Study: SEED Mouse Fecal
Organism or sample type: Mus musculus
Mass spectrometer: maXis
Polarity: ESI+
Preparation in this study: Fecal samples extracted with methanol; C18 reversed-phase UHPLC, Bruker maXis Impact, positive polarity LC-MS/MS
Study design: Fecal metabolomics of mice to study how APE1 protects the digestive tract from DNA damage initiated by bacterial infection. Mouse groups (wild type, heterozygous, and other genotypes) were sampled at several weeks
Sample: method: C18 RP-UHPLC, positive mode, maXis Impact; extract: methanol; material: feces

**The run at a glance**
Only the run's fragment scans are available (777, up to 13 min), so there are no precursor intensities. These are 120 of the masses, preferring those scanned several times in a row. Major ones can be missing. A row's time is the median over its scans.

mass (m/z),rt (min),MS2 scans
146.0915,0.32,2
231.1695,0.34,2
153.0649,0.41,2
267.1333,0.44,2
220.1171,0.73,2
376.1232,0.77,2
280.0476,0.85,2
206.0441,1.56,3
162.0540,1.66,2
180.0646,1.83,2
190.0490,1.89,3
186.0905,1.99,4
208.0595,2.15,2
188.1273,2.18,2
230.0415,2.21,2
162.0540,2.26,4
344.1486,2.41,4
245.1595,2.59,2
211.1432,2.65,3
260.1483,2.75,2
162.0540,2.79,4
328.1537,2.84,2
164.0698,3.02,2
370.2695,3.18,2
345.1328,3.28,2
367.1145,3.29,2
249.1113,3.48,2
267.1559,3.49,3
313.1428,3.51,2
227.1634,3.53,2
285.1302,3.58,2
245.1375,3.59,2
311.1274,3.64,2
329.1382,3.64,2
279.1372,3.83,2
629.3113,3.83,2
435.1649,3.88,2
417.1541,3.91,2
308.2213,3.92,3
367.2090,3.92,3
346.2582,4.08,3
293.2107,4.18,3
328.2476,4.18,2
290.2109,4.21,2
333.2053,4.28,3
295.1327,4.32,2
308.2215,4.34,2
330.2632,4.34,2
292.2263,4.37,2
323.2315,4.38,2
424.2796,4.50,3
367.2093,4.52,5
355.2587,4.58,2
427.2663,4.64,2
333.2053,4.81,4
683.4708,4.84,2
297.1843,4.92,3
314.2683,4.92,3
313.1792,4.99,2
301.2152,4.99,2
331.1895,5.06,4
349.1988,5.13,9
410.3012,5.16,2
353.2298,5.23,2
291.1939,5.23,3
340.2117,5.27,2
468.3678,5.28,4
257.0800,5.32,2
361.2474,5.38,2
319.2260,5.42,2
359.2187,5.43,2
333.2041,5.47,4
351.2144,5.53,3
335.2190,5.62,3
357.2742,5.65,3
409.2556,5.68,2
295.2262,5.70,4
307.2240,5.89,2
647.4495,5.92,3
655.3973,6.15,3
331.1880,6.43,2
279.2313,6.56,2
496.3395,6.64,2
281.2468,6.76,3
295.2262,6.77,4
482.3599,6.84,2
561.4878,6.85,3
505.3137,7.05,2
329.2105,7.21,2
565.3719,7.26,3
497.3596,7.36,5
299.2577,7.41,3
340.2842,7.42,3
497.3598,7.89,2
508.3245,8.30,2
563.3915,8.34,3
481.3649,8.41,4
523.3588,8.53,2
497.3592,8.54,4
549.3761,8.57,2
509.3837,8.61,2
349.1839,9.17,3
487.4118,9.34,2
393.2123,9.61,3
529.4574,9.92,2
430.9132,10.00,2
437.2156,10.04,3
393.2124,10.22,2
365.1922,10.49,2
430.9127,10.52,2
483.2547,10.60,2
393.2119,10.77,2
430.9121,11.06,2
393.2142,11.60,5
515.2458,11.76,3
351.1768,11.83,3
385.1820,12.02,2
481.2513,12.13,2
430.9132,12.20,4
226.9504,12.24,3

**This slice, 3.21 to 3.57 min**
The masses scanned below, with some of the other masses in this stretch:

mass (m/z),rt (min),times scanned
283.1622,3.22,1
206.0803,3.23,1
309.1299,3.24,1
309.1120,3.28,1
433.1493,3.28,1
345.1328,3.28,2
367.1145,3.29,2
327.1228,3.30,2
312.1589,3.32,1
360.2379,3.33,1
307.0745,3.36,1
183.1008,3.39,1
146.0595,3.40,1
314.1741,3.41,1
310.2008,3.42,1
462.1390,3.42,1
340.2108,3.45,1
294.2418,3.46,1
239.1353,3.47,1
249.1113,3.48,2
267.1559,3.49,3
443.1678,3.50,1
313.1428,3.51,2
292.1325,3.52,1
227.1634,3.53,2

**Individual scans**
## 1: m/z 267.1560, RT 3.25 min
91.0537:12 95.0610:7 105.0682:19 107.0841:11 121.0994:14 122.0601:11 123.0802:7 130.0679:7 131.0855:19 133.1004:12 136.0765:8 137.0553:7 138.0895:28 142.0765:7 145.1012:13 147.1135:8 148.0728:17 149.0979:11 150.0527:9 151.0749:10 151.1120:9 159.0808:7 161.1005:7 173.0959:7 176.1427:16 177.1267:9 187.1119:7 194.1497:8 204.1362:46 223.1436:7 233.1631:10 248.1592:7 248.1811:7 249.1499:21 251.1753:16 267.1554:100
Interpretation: Ion formula probably C13H24NaO4+. Another ion of the same compound would help confirm this.

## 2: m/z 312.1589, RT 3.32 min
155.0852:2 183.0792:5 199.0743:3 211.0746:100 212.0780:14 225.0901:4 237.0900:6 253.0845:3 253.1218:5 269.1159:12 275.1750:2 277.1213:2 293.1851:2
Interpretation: Candidate ion formulas, none certain: C19H22NO3+ 0.72. Top candidate: [M+H]+ of C19H21NO3. If C19H22NO3+: assigned product ions: 269.1159 C17H17O3+, 253.1218 C17H17O2+, 237.0900 C16H13O2+, 211.0746 C14H11O2+, 183.0792 C13H11O+. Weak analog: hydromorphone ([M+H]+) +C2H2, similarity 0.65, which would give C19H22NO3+.

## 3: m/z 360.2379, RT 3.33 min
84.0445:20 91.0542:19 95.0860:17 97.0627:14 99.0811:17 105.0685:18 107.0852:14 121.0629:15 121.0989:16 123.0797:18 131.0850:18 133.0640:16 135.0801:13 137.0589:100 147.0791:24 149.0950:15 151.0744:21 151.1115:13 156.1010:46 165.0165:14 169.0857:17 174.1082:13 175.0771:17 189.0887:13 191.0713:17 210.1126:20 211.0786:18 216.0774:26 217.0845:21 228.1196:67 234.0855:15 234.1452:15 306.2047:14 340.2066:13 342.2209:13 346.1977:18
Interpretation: Ion formula probably C18H34NO6+. This spectrum alone may not be enough to confirm it. Estimated probability 0.59.
Peak assignments: 306.2047 = C18H28NO3+ | 169.0857 = C9H13O3+ | 165.0165 = C8H5O4+ | 156.1010 = C8H14NO2+ | 151.1115 = C10H15O+ | 151.0744 = C9H11O2+ | 149.0950 = C10H13O+ | 147.0791 = C10H11O+ | 137.0589 = C8H9O2+ | 135.0801 = C9H11O+ | 133.0640 = C9H9O+ | 131.0850 = C10H11+ | 123.0797 = C8H11O+ | 107.0852 = C8H11+ | 105.0685 = C8H9+ | 91.0542 = C7H7+

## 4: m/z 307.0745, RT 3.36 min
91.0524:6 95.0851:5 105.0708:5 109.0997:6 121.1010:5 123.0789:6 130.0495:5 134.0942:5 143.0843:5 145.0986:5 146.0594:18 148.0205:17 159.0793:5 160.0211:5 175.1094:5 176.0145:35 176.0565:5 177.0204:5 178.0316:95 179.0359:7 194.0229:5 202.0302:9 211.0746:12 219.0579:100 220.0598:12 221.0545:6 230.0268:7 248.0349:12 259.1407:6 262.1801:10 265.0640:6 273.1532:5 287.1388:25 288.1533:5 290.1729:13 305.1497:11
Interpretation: Precursor loses C5H7NO3 to 178.0316. Small ions: 130.0495 C5H8NO3+.

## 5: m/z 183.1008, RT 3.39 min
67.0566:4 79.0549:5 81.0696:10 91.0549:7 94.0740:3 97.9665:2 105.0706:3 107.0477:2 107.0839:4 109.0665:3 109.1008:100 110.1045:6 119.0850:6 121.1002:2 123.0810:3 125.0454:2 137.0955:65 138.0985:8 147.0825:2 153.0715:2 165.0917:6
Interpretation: Ion formula probably C10H15O3+. This spectrum alone may not be enough to confirm it. Estimated probability 0.75.
Peak assignments: 137.0955 = C9H13O+ | 119.0850 = C9H11+ | 109.1008 = C8H13+ | 81.0696 = C6H9+

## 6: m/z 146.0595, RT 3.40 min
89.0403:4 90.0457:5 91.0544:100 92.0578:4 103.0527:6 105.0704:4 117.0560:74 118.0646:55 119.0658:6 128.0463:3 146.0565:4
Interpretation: The ion is C9H8NO+. Estimated probability 1.00.
Peak assignments: 118.0646 = C8H8N+ | 117.0560 = C8H7N+• | 103.0527 = C8H7+ | 91.0544 = C7H7+

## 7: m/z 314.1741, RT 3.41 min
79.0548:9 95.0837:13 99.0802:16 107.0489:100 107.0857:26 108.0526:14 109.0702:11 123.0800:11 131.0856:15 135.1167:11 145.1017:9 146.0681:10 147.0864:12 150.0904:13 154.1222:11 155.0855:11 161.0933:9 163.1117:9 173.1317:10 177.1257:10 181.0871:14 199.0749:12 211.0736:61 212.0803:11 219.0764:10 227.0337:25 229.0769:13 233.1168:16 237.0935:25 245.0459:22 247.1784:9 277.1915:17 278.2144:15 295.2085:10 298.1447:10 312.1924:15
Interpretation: The ion is C19H24NO3+. Estimated probability 0.98.
Peak assignments: 233.1168 = C14H17O3+ | 211.0736 = C14H11O2+ | 199.0749 = C13H11O2+ | 181.0871 = C13H11N+• | 177.1257 = C12H17O+ | 173.1317 = C13H17+ | 163.1117 = C11H15O+ | 155.0855 = C12H11+ | 154.1222 = C9H16NO+ | 150.0904 = C9H12NO+ | 135.1167 = C10H15+ | 131.0856 = C10H11+ | 123.0800 = C8H11O+ | 107.0857 = C8H11+ | 107.0489 = C7H7O+ | 99.0802 = C6H11O+ | 79.0548 = C6H7+

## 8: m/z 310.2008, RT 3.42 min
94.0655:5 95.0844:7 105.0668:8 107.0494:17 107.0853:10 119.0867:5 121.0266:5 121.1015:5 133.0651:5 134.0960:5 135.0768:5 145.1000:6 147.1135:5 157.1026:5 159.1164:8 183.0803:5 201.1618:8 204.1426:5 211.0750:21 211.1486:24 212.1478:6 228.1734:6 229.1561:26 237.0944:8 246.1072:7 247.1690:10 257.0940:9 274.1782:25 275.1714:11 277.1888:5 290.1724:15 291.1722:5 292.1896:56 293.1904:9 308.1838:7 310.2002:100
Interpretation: The ion is C17H28NO4+. Estimated probability 0.98.
Peak assignments: 310.2002 = C17H28NO4+ (precursor) | 292.1896 = C17H26NO3+ | 274.1782 = C17H24NO2+ | 247.1690 = C16H23O2+ | 228.1734 = C16H22N+ | 201.1618 = C15H21+ | 159.1164 = C12H15+ | 145.1000 = C11H13+ | 134.0960 = C9H12N+ | 121.1015 = C9H13+ | 107.0853 = C8H11+ | 107.0494 = C7H7O+ | 95.0844 = C7H11+ | 94.0655 = C6H8N+

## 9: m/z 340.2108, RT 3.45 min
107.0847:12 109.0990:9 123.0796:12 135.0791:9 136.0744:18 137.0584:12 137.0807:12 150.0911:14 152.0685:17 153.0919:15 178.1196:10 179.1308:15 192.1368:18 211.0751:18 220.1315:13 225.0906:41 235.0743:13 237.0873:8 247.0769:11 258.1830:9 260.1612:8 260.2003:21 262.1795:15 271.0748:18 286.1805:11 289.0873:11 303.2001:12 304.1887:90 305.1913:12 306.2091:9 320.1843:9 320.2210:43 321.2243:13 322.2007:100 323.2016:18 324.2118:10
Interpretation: The ion is C18H30NO5+. Estimated probability 0.97.
Peak assignments: 322.2007 = C18H28NO4+ | 304.1887 = C18H26NO3+ | 262.1795 = C16H24NO2+ | 260.2003 = C17H26NO+ | 258.1830 = C17H24NO+ | 220.1315 = C13H18NO2+ | 192.1368 = C12H18NO+ | 150.0911 = C9H12NO+ | 137.0807 = C5H13O4+ | 137.0584 = C8H9O2+ | 136.0744 = C8H10NO+ | 135.0791 = C9H11O+ | 123.0796 = C8H11O+ | 107.0847 = C8H11+

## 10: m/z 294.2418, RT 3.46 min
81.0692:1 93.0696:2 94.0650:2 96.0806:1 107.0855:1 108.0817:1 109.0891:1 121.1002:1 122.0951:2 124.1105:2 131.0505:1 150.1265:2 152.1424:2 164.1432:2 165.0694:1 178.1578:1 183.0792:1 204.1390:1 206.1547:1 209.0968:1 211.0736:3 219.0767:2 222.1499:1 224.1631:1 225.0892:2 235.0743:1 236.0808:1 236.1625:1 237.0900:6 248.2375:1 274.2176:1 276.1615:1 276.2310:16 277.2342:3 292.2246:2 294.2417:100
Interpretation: The ion is C18H32NO2+. Estimated probability 0.98.
Peak assignments: 294.2417 = C18H32NO2+ (precursor) | 276.2310 = C18H30NO+ | 236.1625 = C14H22NO2+ | 224.1631 = C13H22NO2+ | 178.1578 = C12H20N+ | 164.1432 = C11H18N+ | 152.1424 = C10H18N+ | 150.1265 = C10H16N+ | 124.1105 = C8H14N+ | 122.0951 = C8H12N+ | 121.1002 = C9H13+ | 107.0855 = C8H11+ | 96.0806 = C6H10N+ | 94.0650 = C6H8N+ | 93.0696 = C7H9+ | 81.0692 = C6H9+

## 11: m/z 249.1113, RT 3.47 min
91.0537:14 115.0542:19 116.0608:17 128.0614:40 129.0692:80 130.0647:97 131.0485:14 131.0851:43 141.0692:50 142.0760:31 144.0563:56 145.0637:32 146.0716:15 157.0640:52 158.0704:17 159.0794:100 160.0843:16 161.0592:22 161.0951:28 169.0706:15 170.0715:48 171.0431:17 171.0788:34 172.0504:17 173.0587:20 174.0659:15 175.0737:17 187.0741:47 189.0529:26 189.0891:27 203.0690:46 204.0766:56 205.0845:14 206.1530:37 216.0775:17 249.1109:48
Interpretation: The ion is C14H17O4+. Estimated probability 1.00.
Peak assignments: 249.1109 = C14H17O4+ (precursor) | 216.0775 = C13H12O3+• | 205.0845 = C12H13O3+ | 204.0766 = C12H12O3+• | 203.0690 = C12H11O3+ | 189.0891 = C12H13O2+ | 189.0529 = C11H9O3+ | 187.0741 = C12H11O2+ | 175.0737 = C11H11O2+ | 174.0659 = C11H10O2+• | 173.0587 = C11H9O2+ | 172.0504 = C11H8O2+• | 171.0788 = C12H11O+ | 171.0431 = C11H7O2+ | 170.0715 = C12H10O+• | 161.0951 = C11H13O+ | 161.0592 = C10H9O2+ | 159.0794 = C11H11O+ | 157.0640 = C11H9O+ | 146.0716 = C10H10O+• | 145.0637 = C10H9O+ | 144.0563 = C10H8O+• | 142.0760 = C11H10+• | 141.0692 = C11H9+ | 131.0851 = C10H11+ | 131.0485 = C9H7O+ | 129.0692 = C10H9+ | 128.0614 = C10H8+• | 116.0608 = C9H8+• | 115.0542 = C9H7+ | 91.0537 = C7H7+

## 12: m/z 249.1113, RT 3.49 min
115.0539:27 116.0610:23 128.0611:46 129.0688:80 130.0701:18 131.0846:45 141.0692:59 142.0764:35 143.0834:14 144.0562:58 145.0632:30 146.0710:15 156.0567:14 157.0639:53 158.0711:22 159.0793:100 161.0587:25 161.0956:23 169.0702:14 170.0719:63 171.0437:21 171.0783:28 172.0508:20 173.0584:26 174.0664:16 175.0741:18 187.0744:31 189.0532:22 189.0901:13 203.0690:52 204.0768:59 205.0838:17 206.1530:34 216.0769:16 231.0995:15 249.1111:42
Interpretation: The ion is C14H17O4+. Estimated probability 1.00.
Peak assignments: 249.1111 = C14H17O4+ (precursor) | 231.0995 = C14H15O3+ | 216.0769 = C13H12O3+• | 205.0838 = C12H13O3+ | 204.0768 = C12H12O3+• | 203.0690 = C12H11O3+ | 189.0901 = C12H13O2+ | 189.0532 = C11H9O3+ | 187.0744 = C12H11O2+ | 175.0741 = C11H11O2+ | 174.0664 = C11H10O2+• | 173.0584 = C11H9O2+ | 172.0508 = C11H8O2+• | 171.0437 = C11H7O2+ | 170.0719 = C12H10O+• | 161.0956 = C11H13O+ | 161.0587 = C10H9O2+ | 159.0793 = C11H11O+ | 158.0711 = C11H10O+• | 157.0639 = C11H9O+ | 156.0567 = C11H8O+• | 146.0710 = C10H10O+• | 145.0632 = C10H9O+ | 144.0562 = C10H8O+• | 142.0764 = C11H10+• | 141.0692 = C11H9+ | 131.0846 = C10H11+ | 129.0688 = C10H9+ | 128.0611 = C10H8+• | 116.0610 = C9H8+• | 115.0539 = C9H7+

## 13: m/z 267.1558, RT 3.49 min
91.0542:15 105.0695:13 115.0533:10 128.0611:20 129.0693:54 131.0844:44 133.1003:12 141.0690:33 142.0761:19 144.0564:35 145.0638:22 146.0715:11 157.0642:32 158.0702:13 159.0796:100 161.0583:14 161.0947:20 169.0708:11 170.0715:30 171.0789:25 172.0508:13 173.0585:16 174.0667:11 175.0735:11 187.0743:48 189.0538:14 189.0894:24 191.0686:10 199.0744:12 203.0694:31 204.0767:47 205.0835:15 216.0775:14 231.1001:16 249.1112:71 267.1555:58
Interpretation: The ion is C13H24NaO4+. Another ion of the same compound would help confirm this.

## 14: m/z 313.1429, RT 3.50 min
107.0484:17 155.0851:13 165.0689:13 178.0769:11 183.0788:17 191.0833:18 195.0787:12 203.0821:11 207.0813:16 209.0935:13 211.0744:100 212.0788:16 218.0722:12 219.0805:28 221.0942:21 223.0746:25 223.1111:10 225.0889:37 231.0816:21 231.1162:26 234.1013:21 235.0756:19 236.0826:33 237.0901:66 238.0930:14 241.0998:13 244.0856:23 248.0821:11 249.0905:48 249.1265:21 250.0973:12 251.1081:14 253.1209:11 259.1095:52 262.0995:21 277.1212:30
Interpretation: The ion is C19H21O4+. Estimated probability 0.96.
Peak assignments: 277.1212 = C19H17O2+ | 259.1095 = C19H15O+ | 253.1209 = C17H17O2+ | 250.0973 = C17H14O2+• | 249.1265 = C18H17O+ | 249.0905 = C17H13O2+ | 248.0821 = C17H12O2+• | 241.0998 = C19H13+ | 237.0901 = C16H13O2+ | 236.0826 = C16H12O2+• | 231.1162 = C18H15+ | 225.0889 = C15H13O2+ | 223.1111 = C16H15O+ | 223.0746 = C15H11O2+ | 221.0942 = C16H13O+ | 218.0722 = C16H10O+• | 211.0744 = C14H11O2+ | 195.0787 = C14H11O+ | 183.0788 = C13H11O+ | 178.0769 = C14H10+• | 165.0689 = C13H9+ | 155.0851 = C12H11+ | 107.0484 = C7H7O+

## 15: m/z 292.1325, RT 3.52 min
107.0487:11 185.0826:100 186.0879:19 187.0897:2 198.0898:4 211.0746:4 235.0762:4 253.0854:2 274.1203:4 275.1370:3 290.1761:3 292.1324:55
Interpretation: Likely formula C19H17NO2 ([M+H]+, ion C19H18NO2+). Estimated probability 0.77.
Peak assignments: 292.1324 = C19H18NO2+ (precursor) | 185.0826 = C12H11NO+• | 107.0487 = C7H7O+

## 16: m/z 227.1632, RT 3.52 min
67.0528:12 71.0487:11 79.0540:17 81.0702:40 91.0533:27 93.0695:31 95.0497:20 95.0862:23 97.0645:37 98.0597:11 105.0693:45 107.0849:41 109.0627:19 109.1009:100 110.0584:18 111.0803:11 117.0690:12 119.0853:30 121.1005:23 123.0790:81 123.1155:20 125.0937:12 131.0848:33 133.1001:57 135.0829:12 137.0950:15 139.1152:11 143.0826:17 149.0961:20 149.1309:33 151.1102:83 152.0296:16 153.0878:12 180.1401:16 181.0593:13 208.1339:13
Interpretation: Likely formula C13H22O3 ([M+H]+, ion C13H23O3+). Estimated probability 0.93.
Peak assignments: 151.1102 = C10H15O+ | 149.1309 = C11H17+ | 149.0961 = C10H13O+ | 137.0950 = C9H13O+ | 131.0848 = C10H11+ | 123.1155 = C9H15+ | 123.0790 = C8H11O+ | 121.1005 = C9H13+ | 119.0853 = C9H11+ | 117.0690 = C9H9+ | 111.0803 = C7H11O+ | 109.1009 = C8H13+ | 107.0849 = C8H11+ | 105.0693 = C8H9+ | 97.0645 = C6H9O+ | 93.0695 = C7H9+ | 91.0533 = C7H7+ | 81.0702 = C6H9+ | 79.0540 = C6H7+ | 71.0487 = C4H7O+

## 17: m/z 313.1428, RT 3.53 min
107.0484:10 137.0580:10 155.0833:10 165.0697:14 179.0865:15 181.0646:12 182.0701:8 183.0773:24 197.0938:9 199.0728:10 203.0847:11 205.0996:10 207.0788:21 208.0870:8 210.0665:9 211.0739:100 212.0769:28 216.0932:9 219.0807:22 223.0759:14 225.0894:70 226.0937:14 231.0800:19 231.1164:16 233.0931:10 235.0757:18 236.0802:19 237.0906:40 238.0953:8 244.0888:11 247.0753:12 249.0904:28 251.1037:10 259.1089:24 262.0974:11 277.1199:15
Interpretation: Likely formula C19H20O4 ([M+H]+, ion C19H21O4+). Estimated probability 0.76.
Peak assignments: 277.1199 = C19H17O2+ | 262.0974 = C18H14O2+• | 249.0904 = C17H13O2+ | 237.0906 = C16H13O2+ | 231.1164 = C18H15+ | 231.0800 = C17H11O+ | 225.0894 = C15H13O2+ | 211.0739 = C14H11O2+ | 207.0788 = C15H11O+ | 205.0996 = C16H13+ | 203.0847 = C16H11+ | 181.0646 = C13H9O+ | 165.0697 = C13H9+ | 137.0580 = C8H9O2+ | 107.0484 = C7H7O+

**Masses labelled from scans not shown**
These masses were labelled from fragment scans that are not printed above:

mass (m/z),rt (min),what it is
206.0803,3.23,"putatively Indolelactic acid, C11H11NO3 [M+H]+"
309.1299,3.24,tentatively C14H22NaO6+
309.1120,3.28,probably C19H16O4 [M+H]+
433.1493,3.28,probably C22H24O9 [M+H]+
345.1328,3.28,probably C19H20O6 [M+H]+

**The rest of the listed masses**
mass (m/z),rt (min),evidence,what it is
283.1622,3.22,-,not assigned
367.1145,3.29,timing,probably [M+Na]+ of the molecule that gives 345.1328 (C19H20O6)
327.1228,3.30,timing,probably [M+H-H2O]+ of the molecule that gives 345.1328 (C19H20O6)
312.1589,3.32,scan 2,not assigned
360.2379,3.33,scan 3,tentatively C18H34NO6+
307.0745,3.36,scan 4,not assigned
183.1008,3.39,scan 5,tentatively C10H15O3+
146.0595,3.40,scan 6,C9H8NO+
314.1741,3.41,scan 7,C19H24NO3+
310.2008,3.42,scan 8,C17H28NO4+
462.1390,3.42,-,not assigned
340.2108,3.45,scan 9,C18H30NO5+
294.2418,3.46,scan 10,C18H32NO2+
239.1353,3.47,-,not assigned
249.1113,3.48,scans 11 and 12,C14H17O4+
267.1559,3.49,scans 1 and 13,tentatively C13H24NaO4+
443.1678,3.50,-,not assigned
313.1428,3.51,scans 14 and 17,probably C19H20O4 [M+H]+
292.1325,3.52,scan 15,probably C19H17NO2 [M+H]+
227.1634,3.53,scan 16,probably C13H22O3 [M+H]+

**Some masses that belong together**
- At 3.28 min, 3 masses probably come from one molecule, C19H20O6: 345.1328 [M+H]+, 367.1145 [M+Na]+ and 327.1228 [M+H-H2O]+.